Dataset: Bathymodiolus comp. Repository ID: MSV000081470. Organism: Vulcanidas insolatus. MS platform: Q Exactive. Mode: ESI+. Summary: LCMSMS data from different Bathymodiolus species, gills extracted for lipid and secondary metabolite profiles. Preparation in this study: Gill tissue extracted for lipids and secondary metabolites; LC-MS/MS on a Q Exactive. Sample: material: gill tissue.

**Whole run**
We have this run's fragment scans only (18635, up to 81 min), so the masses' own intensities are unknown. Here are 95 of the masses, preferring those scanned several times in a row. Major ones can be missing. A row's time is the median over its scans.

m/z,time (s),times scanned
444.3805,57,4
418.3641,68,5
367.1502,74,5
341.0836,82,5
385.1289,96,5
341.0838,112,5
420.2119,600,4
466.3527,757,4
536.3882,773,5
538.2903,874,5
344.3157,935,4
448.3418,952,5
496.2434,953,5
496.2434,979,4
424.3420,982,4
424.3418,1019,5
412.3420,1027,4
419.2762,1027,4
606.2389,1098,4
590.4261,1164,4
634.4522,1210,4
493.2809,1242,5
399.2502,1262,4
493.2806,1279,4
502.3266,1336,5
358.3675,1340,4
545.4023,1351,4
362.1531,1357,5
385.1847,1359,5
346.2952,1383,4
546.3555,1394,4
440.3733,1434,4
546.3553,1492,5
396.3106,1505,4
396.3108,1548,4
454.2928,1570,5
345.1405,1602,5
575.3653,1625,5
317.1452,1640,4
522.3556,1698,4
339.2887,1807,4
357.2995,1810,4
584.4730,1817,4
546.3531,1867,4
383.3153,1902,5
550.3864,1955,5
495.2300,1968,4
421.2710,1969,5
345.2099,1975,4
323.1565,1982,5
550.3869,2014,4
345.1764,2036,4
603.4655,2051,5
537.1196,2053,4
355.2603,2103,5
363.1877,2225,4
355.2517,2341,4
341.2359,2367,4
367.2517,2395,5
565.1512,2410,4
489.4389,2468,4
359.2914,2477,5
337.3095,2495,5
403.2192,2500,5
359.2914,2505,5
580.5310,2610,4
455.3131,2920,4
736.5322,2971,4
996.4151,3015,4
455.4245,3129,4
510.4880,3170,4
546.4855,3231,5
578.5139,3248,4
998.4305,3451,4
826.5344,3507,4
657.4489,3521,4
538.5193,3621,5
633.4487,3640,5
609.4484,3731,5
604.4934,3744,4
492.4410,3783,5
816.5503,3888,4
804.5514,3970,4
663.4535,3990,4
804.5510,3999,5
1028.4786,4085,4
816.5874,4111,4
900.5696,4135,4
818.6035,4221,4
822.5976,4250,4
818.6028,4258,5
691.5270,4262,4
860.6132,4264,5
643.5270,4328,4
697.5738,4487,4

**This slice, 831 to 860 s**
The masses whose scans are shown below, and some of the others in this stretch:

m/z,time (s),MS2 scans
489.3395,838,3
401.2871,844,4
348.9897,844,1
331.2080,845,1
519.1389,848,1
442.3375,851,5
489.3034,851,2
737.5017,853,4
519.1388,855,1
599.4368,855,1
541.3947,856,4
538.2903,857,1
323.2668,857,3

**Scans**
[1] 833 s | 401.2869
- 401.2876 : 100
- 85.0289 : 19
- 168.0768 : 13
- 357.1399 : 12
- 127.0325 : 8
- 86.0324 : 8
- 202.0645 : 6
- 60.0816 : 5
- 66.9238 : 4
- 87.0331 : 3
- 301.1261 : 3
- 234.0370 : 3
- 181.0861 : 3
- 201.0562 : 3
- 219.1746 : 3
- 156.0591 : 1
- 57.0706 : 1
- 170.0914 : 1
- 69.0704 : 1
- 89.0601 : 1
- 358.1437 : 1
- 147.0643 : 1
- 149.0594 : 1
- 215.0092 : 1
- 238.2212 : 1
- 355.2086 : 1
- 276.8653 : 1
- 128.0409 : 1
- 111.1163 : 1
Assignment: Small ions: 168.0768 C7H10N3O2+, 85.0289 C4H5O2+, 57.0706 C4H9+.

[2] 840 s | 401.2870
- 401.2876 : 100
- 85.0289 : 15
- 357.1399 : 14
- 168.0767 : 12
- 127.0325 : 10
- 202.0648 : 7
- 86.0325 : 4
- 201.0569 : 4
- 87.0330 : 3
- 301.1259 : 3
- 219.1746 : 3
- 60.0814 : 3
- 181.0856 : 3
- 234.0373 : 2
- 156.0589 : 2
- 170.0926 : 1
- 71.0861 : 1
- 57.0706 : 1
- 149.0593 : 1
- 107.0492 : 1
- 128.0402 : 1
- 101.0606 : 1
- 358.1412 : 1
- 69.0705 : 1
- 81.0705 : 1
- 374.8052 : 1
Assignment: Small ions: 170.0926 C7H12N3O2+, 107.0492 C7H7O+, 85.0289 C4H5O2+, 71.0861 C5H11+, 60.0814 C3H10N+, 57.0706 C4H9+.

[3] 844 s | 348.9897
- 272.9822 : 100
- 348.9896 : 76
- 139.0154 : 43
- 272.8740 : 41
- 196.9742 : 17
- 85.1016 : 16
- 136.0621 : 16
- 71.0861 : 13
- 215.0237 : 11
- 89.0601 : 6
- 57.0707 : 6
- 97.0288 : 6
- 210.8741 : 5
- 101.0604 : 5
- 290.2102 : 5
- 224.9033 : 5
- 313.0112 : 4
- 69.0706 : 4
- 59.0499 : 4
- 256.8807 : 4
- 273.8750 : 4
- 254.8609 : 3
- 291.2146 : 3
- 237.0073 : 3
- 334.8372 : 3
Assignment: Likely Tris(1-chloro-2-propyl)phosphate, CC(CCl)OP(=O)(OC(C)CCl)OC(C)CCl or a close isomer (C9H18Cl3O4P, [M+Na]+). (p = 0.81).
Ranked candidates for C9H18Cl3O4P [M+Na]+:
Tris(1-chloro-2-propyl)phosphate, CC(CCl)OP(=O)(OC(C)CCl)OC(C)CCl: 47%
Tris(3-chloropropyl) phosphate, O=P(OCCCCl)(OCCCCl)OCCCCl: 9%
Tris(2-chloropropyl) phosphate, CC(Cl)COP(=O)(OCC(C)Cl)OCC(C)Cl: 6%
bis(1-chloropropan-2-yl) 2-chloropropyl phosphate, CC(Cl)COP(=O)(OC(C)CCl)OC(C)CCl: 5%
not listed: 33%
Peak formulas, by exact mass:
57.0707 C4H9+
69.0706 C5H9+
71.0861 C5H11+
85.1016 C6H13+
348.9896 precursor

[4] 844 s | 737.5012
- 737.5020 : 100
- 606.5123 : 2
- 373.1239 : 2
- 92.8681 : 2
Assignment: Ion formula C36H74NaO13+; adduct and structure open. Another ion of the same compound would help confirm this.

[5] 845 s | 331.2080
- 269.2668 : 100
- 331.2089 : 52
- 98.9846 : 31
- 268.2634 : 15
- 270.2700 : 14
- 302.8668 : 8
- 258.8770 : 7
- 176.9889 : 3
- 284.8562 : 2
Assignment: Tentative composition C15H32NaO6+. Another ion of the same compound would help confirm this. Some main peaks are unassigned, so the spectrum may be mixed.

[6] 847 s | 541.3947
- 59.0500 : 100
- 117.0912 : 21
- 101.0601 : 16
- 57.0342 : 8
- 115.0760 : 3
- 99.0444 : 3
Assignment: Likely PPG (9), CC(O)COC(C)COC(C)COC(C)COC(C)COC(C)COC(C)COC(C)COC(C)CO (C27H56O10, [M+H]+). (p = 0.71).
Ranked candidates for C27H56O10 [M+H]+:
PPG (9), CC(O)COC(C)COC(C)COC(C)COC(C)COC(C)COC(C)COC(C)COC(C)CO: 71%
not listed: 29%
Peak formulas, by exact mass:
57.0342 C3H5O+
59.0500 C3H7O+
101.0601 C5H9O2+
117.0912 C6H13O2+

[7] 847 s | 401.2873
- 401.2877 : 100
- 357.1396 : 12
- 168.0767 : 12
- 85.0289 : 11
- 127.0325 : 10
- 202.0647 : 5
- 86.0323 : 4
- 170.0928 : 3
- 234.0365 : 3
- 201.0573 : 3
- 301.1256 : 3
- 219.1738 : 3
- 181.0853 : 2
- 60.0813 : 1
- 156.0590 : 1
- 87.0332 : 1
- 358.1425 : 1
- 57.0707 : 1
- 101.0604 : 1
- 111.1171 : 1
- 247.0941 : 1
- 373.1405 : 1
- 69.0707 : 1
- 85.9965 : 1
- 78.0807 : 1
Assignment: Small ions: 170.0928 C7H12N3O2+, 111.1171 C8H15+, 101.0604 C5H9O2+, 85.0289 C4H5O2+, 60.0813 C3H10N+.

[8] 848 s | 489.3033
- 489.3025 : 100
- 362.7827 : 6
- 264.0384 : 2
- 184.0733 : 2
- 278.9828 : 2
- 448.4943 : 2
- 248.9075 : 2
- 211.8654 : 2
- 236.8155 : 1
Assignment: Ion formula C23H46NaO9+; adduct and structure open. Another ion of the same compound would help confirm this.

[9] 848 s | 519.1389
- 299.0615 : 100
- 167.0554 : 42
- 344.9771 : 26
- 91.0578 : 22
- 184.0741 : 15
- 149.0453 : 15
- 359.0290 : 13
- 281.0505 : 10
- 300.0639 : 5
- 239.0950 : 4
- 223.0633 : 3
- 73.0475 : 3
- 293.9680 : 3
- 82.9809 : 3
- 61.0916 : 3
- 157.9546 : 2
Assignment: Reads as siloxane background ion. (p = 0.95)

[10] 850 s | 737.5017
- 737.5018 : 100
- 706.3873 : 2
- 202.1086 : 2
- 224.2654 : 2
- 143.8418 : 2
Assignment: Ion formula C36H74NaO13+; adduct and structure open. Another ion of the same compound would help confirm this.

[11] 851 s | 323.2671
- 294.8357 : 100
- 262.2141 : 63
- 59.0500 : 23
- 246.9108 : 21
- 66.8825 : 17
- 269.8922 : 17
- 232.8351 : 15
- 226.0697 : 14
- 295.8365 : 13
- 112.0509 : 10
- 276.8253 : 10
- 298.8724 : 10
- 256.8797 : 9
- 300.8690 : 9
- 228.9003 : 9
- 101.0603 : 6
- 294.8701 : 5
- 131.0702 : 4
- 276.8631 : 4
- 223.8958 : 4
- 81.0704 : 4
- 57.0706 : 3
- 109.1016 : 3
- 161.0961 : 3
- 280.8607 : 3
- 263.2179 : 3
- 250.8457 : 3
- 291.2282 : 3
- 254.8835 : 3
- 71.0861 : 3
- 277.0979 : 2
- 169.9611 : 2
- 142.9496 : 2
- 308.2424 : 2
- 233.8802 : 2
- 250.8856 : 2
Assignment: Tentative composition C17H36N2NaO2+. Some main peaks are unassigned, so the spectrum may be mixed.

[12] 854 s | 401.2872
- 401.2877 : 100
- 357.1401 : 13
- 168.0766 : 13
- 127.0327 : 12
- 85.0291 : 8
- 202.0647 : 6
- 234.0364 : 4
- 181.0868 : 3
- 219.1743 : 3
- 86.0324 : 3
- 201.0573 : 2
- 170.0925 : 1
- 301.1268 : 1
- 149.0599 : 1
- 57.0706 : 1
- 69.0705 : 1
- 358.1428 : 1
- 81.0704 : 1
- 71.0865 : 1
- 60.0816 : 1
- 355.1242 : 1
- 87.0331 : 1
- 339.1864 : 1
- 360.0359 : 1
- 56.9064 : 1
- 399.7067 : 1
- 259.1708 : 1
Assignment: Small ions: 170.0925 C7H12N3O2+, 85.0291 C4H5O2+, 81.0704 C6H9+, 69.0705 C5H9+.

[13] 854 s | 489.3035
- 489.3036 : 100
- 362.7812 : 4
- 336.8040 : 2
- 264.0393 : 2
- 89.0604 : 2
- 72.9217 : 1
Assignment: Ion formula C23H46NaO9+; adduct and structure open. Another ion of the same compound would help confirm this.

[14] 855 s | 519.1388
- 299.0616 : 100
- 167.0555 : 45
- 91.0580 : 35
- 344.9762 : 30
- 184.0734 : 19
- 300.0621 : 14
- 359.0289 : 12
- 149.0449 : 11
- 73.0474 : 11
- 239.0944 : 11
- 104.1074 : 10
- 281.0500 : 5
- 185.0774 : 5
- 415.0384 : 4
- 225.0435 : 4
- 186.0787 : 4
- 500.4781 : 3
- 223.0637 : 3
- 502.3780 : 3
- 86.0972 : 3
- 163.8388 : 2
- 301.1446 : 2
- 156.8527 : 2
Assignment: Reads as siloxane background ion. (p = 0.95)

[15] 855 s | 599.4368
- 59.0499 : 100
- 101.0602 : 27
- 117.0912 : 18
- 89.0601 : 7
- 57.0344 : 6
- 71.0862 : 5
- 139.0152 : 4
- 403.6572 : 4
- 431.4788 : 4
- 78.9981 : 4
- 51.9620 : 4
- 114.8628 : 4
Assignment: Tentatively CC(O)COC(C)COC(C)COC(C)COC(C)COCC(C)OCC(C)OCC(C)OCC(C)OCC(C)O or a related isomer (C30H62O11, [M+H]+). (p = 0.52).
Peak formulas, by exact mass:
57.0344 C3H5O+
59.0499 C3H7O+
71.0862 C5H11+
89.0601 C4H9O2+
101.0602 C5H9O2+
117.0912 C6H13O2+

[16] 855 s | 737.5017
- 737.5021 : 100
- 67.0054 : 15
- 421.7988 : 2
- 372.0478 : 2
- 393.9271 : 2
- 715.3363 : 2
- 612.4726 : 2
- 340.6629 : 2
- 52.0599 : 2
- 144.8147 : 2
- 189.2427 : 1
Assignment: Ion formula C36H74NaO13+; adduct and structure open. Another ion of the same compound would help confirm this.

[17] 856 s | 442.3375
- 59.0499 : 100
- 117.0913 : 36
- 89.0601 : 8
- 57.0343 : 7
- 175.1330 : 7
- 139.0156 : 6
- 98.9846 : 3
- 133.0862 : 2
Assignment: Likely PPG (7), CC(O)COC(C)COC(C)COC(C)COC(C)COC(C)COC(C)CO (C21H44O8, [M+NH4]+). (p = 0.84). Likely class: Organooxygen compounds.
Ranked candidates for C21H44O8 [M+NH4]+:
PPG (7), CC(O)COC(C)COC(C)COC(C)COC(C)COC(C)COC(C)CO: 84%
CC(O)COCC(C)OCC(C)OCC(C)OCC(C)OCC(C)OCC(C)O: 3%
not listed: 13%
Peak formulas, by exact mass:
57.0343 C3H5O+
59.0499 C3H7O+
89.0601 C4H9O2+ from *COC(C)CO
117.0913 C6H13O2+
175.1330 C9H19O3+

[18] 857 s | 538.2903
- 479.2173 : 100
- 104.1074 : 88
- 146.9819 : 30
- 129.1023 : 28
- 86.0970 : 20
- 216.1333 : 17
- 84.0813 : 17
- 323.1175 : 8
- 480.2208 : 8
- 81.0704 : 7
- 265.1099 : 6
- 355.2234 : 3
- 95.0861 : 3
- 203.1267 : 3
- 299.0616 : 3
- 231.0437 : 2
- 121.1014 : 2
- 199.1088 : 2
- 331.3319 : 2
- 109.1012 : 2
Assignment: Tentatively the lipid LPC 18:4 (C26H46NO7P, [M+Na]+). (p = 0.57).
Peak formulas, by exact mass:
81.0704 C6H9+
84.0813 C5H10N+
86.0970 C5H12N+
104.1074 C5H14NO+
146.9819 C2H5NaO4P+
479.2173 C23H37NaO7P+

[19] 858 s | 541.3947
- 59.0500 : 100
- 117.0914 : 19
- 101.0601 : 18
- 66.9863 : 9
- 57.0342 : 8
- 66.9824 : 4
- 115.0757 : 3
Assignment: Likely PPG (9), CC(O)COC(C)COC(C)COC(C)COC(C)COC(C)COC(C)COC(C)COC(C)CO (C27H56O10, [M+H]+). (p = 0.71).
Ranked candidates for C27H56O10 [M+H]+:
PPG (9), CC(O)COC(C)COC(C)COC(C)COC(C)COC(C)COC(C)COC(C)COC(C)CO: 71%
not listed: 29%
Peak formulas, by exact mass:
57.0342 C3H5O+
59.0500 C3H7O+
101.0601 C5H9O2+
117.0914 C6H13O2+

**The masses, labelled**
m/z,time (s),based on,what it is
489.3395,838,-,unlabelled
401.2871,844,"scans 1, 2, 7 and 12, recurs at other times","unlabelled (perhaps background, or a peak's tail)"
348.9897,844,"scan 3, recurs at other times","likely Tris(1-chloro-2-propyl)phosphate or an isomer, C9H18Cl3O4P [M+Na]+, usually a lab contaminant (perhaps background, or a peak's tail)"
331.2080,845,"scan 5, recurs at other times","tentatively C15H32NaO6+ (the spectrum may be mixed) (perhaps background, or a peak's tail)"
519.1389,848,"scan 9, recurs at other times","probably a siloxane background ion (perhaps background, or a peak's tail)"
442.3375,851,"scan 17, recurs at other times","likely PPG (7), C21H44O8 [M+NH4]+, usually a lab contaminant (perhaps background, or a peak's tail)"
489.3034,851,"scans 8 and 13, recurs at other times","probably C23H46NaO9+ (perhaps background, or a peak's tail)"
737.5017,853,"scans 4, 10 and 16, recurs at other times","probably C36H74NaO13+ (perhaps background, or a peak's tail)"
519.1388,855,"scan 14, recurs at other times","probably a siloxane background ion (perhaps background, or a peak's tail)"
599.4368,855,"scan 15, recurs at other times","tentatively CC(O)COC(C)COC(C)COC(C)COC(C)COCC(C)OCC(C)OCC(C)OCC(C)OCC(C)O or an isomer, C30H62O11 [M+H]+, usually a lab contaminant (perhaps background, or a peak's tail)"
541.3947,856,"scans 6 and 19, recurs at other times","likely PPG (9), C27H56O10 [M+H]+, usually a lab contaminant (perhaps background, or a peak's tail)"
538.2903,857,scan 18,"tentatively LPC 18:4, C26H46NO7P [M+Na]+"
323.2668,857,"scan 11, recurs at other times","tentatively C17H36N2NaO2+ (the spectrum may be mixed) (perhaps background, or a peak's tail)"